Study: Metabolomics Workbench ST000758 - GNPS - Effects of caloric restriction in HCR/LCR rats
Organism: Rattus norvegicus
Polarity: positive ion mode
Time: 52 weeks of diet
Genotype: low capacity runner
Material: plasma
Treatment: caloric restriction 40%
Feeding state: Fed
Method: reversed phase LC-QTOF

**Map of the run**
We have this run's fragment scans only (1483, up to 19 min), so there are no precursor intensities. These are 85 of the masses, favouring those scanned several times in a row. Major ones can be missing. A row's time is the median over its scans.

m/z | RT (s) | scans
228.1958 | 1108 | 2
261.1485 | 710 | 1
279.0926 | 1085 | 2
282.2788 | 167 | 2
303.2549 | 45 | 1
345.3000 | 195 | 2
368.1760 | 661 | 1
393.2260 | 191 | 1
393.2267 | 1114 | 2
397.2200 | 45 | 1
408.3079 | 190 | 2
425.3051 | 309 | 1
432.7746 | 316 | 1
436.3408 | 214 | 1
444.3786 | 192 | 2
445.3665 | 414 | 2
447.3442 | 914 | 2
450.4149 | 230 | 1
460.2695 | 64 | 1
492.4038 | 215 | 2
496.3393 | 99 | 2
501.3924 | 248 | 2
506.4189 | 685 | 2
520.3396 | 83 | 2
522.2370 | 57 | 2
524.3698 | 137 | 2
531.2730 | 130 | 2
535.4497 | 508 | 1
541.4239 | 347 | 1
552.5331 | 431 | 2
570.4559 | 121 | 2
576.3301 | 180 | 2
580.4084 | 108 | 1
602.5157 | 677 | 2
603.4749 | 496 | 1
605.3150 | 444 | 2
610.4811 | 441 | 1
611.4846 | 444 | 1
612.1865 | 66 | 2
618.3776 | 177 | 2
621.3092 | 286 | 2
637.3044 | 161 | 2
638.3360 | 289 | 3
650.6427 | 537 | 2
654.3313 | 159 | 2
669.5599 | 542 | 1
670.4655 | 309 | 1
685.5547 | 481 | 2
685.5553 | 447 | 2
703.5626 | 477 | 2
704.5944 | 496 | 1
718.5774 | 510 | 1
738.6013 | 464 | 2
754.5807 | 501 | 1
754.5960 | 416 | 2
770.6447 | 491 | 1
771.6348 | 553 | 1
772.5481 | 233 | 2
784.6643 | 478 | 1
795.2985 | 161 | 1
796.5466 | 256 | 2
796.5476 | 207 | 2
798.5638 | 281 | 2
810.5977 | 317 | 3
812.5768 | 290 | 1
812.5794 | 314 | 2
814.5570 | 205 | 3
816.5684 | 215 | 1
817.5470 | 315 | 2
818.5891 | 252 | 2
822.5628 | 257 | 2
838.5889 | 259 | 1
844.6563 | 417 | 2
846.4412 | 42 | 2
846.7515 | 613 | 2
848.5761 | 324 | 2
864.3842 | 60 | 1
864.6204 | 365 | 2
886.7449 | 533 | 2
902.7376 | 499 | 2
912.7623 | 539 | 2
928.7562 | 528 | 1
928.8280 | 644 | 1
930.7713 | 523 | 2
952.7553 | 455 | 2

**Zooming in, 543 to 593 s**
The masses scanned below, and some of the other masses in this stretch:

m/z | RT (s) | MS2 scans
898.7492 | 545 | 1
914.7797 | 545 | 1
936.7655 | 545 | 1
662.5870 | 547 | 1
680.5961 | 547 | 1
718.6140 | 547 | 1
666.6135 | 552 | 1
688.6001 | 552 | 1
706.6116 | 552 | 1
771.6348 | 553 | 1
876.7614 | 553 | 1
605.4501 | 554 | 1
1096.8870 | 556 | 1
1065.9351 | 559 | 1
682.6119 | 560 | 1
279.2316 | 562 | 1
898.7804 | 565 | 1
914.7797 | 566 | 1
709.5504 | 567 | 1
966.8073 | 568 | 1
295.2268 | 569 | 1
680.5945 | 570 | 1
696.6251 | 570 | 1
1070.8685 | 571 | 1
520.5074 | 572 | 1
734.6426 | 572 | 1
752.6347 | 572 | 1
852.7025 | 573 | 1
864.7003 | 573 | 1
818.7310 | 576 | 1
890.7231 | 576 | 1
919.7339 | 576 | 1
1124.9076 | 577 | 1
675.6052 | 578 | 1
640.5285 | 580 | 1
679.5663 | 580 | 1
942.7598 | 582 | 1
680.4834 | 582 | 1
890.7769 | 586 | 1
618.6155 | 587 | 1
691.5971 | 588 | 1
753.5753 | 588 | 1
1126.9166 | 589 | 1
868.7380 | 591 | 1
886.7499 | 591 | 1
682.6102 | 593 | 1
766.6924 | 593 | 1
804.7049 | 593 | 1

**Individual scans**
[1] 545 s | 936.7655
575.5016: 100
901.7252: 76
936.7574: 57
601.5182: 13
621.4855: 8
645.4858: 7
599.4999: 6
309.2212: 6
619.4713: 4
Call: Composition C57H103NNaO7+; not identified further. This ion alone may not settle the call. Estimated probability 0.92.
Peaks: 599.4999 = C37H68NaO4+; 619.4713 = C39H64NaO4+; 621.4855 = C39H66NaO4+; 936.7574 = C57H103NNaO7+ (precursor)

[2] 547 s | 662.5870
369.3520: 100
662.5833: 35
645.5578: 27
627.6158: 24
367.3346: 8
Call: CE 18:4, C45H72O2, [M+NH4]+; cholesteryl ester by its class-specific fragments.
Peaks: 367.3346 = C27H43+; 369.3520 = C27H45+; 645.5578 = C45H73O2+; 662.5833 = C45H76NO2+ (precursor)

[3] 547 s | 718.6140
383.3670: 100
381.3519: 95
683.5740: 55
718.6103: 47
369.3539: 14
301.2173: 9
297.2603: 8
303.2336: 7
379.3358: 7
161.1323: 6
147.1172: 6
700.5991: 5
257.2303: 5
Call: C48H80NO3+; most likely C48H76O3 as [M+NH4]+. No structure assigned. Estimated probability 0.90. Class: Steroids and steroid derivatives.
Peaks: 147.1172 = C11H15+; 161.1323 = C12H17+; 297.2603 = C22H33+; 301.2173 = C20H29O2+; 303.2336 = C20H31O2+; 369.3539 = C27H45+; 379.3358 = C28H43+; 381.3519 = C28H45+; 383.3670 = C28H47+; 683.5740 = C48H75O2+; 700.5991 = C48H78NO2+; 718.6103 = C48H80NO3+ (precursor)

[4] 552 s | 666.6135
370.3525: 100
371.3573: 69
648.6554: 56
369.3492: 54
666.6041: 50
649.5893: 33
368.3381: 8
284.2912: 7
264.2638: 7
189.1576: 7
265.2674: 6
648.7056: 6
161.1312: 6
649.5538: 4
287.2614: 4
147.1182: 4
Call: Precursor ion composition C45H80NO2+; no structure assigned.
Peaks: 371.3573 = C26H45N+•; 649.5893 = C45H77O2+

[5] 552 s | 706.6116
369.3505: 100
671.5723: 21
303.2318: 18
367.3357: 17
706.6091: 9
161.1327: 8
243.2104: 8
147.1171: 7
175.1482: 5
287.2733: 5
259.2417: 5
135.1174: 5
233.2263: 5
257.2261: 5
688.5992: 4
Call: Composition C47H80NO3+; not identified further. Estimated probability 1.00. Class: Steroids and steroid derivatives.
Peaks: 135.1174 = C10H15+; 147.1171 = C11H15+; 161.1327 = C12H17+; 175.1482 = C13H19+; 233.2263 = C17H29+; 243.2104 = C18H27+; 257.2261 = C19H29+; 259.2417 = C19H31+; 287.2733 = C21H35+; 303.2318 = C20H31O2+; 367.3357 = C27H43+; 369.3505 = C27H45+; 688.5992 = C47H78NO2+; 706.6091 = C47H80NO3+ (precursor)

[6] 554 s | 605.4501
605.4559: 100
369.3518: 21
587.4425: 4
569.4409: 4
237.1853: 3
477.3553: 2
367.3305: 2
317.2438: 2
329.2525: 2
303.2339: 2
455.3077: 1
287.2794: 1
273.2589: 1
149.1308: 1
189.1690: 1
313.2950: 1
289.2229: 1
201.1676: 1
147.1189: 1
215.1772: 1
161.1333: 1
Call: Best ion formula, uncertain: C35H61N2O6+. Estimated probability 0.56.
Peaks: 161.1333 = C12H17+; 215.1772 = C11H23N2O2+; 237.1853 = C15H25O2+; 273.2589 = C20H33+; 303.2339 = C20H31O2+; 317.2438 = C16H33N2O4+; 367.3305 = C22H43N2O2+; 369.3518 = C27H45+; 477.3553 = C29H49O5+; 587.4425 = C35H59N2O5+; 605.4559 = C35H61N2O6+ (precursor)

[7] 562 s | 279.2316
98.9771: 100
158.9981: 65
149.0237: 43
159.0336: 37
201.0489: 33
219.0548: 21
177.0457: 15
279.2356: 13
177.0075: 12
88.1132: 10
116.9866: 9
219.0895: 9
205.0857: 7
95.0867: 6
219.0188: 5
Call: Best ion formula, uncertain: C18H31O2+. The call may need more than this one scan. Much of the strong signal is not assigned to this ion.

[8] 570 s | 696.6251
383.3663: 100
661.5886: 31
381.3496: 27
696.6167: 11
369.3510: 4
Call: Candidate ion formulas, none certain: C46H82NO3+ 0.75. If C46H82NO3+: fragment formulas: 661.5886 C46H77O2+, 383.3663 C28H47+, 381.3496 C28H45+, 369.3510 C27H45+. Losses from the precursor: H2O + NH3 to 661.5886.

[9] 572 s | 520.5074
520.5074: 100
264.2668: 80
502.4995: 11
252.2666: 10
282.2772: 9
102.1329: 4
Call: The fragments point to ceramide: Cer 18:1;O2/16:0, C34H67NO3, [M+H-H2O]+. Double-bond positions are not determined.
Peaks: 502.4995 = C34H64NO+; 520.5074 = C34H66NO2+ (precursor)

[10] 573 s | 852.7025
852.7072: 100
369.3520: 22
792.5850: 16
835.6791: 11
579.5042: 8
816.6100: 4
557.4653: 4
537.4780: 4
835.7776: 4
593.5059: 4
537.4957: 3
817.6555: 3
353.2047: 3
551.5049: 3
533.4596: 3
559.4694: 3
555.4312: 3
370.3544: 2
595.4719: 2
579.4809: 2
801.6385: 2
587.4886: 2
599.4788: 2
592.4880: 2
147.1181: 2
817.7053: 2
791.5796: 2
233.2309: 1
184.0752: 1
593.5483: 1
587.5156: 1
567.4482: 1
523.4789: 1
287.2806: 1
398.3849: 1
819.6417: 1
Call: Best ion formula, uncertain: C54H94NO6+. Estimated probability 0.59.
Peaks: 147.1181 = C11H15+; 184.0752 = C12H10NO+; 369.3520 = C27H45+; 533.4596 = C34H61O4+; 551.5049 = C35H67O4+; 555.4312 = C35H57NO4+•; 559.4694 = C36H63O4+; 579.4809 = C39H63O3+; 579.5042 = C39H65NO2+•; 593.5059 = C36H67NO5+•; 593.5483 = C38H73O4+; 595.4719 = C39H63O4+; 835.6791 = C54H91O6+; 852.7072 = C54H94NO6+ (precursor)

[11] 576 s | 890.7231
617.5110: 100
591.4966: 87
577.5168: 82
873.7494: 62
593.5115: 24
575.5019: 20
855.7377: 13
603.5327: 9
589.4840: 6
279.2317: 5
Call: Best ion formula, uncertain: C57H96NO6+.
Peaks: 279.2317 = C18H31O2+; 575.5019 = C37H67O4+; 577.5168 = C37H69O4+; 589.4840 = C37H65O5+; 591.4966 = C37H67O5+; 593.5115 = C37H69O5+; 603.5327 = C39H71O4+; 617.5110 = C39H69O5+

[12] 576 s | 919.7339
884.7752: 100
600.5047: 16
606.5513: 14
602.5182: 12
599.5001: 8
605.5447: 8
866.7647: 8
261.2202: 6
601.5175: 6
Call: Composition C57H100NaO7+; not identified further. This ion alone may not settle the call. Much of the strong signal is not assigned to this ion.

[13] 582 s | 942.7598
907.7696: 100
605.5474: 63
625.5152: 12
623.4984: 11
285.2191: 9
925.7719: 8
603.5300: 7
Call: Best ion formula, uncertain: C61H100NO6+. A better scan would help confirm this.

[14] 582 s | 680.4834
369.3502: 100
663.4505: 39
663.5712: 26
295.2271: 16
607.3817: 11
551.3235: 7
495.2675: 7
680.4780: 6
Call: Tentatively Tris(2,4-di-tert-butylphenyl)phosphate, CC(C)(C)c1ccc(OP(=O)(Oc2ccc(C(C)(C)C)cc2C(C)(C)C)Oc2ccc(C(C)(C)C)cc2C(C)(C)C)c(C(C)(C)C)c1 or a related isomer (C42H63O4P, [M+NH4]+). Estimated probability 0.60.
Peaks: 369.3502 = C27H45+; 495.2675 = C30H40O4P+; 663.4505 = C42H64O4P+; 680.4780 = C42H67NO4P+ (precursor)
Possible structures for C42H63O4P [M+NH4]+ (probability): Tris(2,4-di-tert-butylphenyl)phosphate, CC(C)(C)c1ccc(OP(=O)(Oc2ccc(C(C)(C)C)cc2C(C)(C)C)Oc2ccc(C(C)(C)C)cc2C(C)(C)C)c(C(C)(C)C)c1 0.40; tris(3,5-ditert-butylphenyl) phosphate, CC(C)(C)c1cc(OP(=O)(Oc2cc(C(C)(C)C)cc(C(C)(C)C)c2)Oc2cc(C(C)(C)C)cc(C(C)(C)C)c2)cc(C(C)(C)C)c1 0.04; other 0.56

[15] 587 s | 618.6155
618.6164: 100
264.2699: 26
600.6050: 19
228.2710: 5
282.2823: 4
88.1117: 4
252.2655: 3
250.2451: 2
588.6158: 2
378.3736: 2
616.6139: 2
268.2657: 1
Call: Lipid: Cer 18:1;O2/23:0 (C41H81NO3, [M+H-H2O]+). Double-bond positions are not determined.
Peaks: 88.1117 = C5H14N+; 264.2699 = C18H34N+; 268.2657 = C17H34NO+; 378.3736 = C25H48NO+; 600.6050 = C41H78NO+; 618.6164 = C41H80NO2+ (precursor)

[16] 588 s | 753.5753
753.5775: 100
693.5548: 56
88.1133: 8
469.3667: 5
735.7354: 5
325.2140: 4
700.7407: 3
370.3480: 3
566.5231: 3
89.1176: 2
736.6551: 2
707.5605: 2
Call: Losses from the precursor: C2H4O2 to 693.5548. Low-mass fragments fit 88.1133 C5H14N+.

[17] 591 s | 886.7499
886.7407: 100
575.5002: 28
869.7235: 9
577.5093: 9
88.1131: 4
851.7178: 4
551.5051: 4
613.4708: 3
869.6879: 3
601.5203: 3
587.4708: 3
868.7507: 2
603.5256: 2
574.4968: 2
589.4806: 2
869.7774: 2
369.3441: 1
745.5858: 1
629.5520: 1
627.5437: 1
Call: Losses from the precursor: NH3 to 869.7235, H2O + NH3 to 851.7178. Low-mass fragments fit 88.1131 C5H14N+.

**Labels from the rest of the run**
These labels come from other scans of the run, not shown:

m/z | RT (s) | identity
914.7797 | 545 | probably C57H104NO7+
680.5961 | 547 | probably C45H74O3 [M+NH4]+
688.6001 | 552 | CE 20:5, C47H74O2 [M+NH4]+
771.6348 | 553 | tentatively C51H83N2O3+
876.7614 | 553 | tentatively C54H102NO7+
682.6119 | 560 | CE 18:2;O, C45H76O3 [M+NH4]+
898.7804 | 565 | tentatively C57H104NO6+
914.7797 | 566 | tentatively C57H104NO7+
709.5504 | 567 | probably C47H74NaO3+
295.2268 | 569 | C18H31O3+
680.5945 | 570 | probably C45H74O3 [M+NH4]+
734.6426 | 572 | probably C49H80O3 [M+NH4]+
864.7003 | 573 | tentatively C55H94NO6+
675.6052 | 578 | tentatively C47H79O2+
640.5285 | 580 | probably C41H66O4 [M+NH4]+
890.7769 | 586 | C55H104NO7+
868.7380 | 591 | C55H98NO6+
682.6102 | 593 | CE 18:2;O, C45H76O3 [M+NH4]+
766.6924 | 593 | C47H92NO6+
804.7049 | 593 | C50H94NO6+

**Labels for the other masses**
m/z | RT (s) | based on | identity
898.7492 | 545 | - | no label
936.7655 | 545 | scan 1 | probably C57H103NNaO7+
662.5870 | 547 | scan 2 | CE 18:4, C45H72O2 [M+NH4]+
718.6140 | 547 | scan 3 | probably C48H76O3 [M+NH4]+
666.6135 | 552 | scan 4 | C45H80NO2+
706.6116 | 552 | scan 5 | C47H80NO3+
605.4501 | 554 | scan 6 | tentatively C35H61N2O6+
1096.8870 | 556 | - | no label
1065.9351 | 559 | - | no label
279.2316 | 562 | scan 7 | tentatively C18H31O2+ (the spectrum may be mixed)
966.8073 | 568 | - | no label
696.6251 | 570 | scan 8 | no label
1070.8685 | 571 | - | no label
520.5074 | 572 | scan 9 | Cer 18:1;O2/16:0, C34H67NO3 [M+H-H2O]+
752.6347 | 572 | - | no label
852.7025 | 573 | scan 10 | tentatively C54H94NO6+
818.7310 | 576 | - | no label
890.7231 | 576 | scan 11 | tentatively C57H96NO6+
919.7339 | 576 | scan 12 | probably C57H100NaO7+ (the spectrum may be mixed)
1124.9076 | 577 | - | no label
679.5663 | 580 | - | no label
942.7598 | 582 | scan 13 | tentatively C61H100NO6+
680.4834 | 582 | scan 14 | tentatively Tris(2,4-di-tert-butylphenyl)phosphate or an isomer, C42H63O4P [M+NH4]+, usually a lab contaminant
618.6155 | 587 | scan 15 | Cer 18:1;O2/23:0, C41H81NO3 [M+H-H2O]+
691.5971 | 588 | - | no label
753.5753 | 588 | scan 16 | no label
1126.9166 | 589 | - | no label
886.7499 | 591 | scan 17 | no label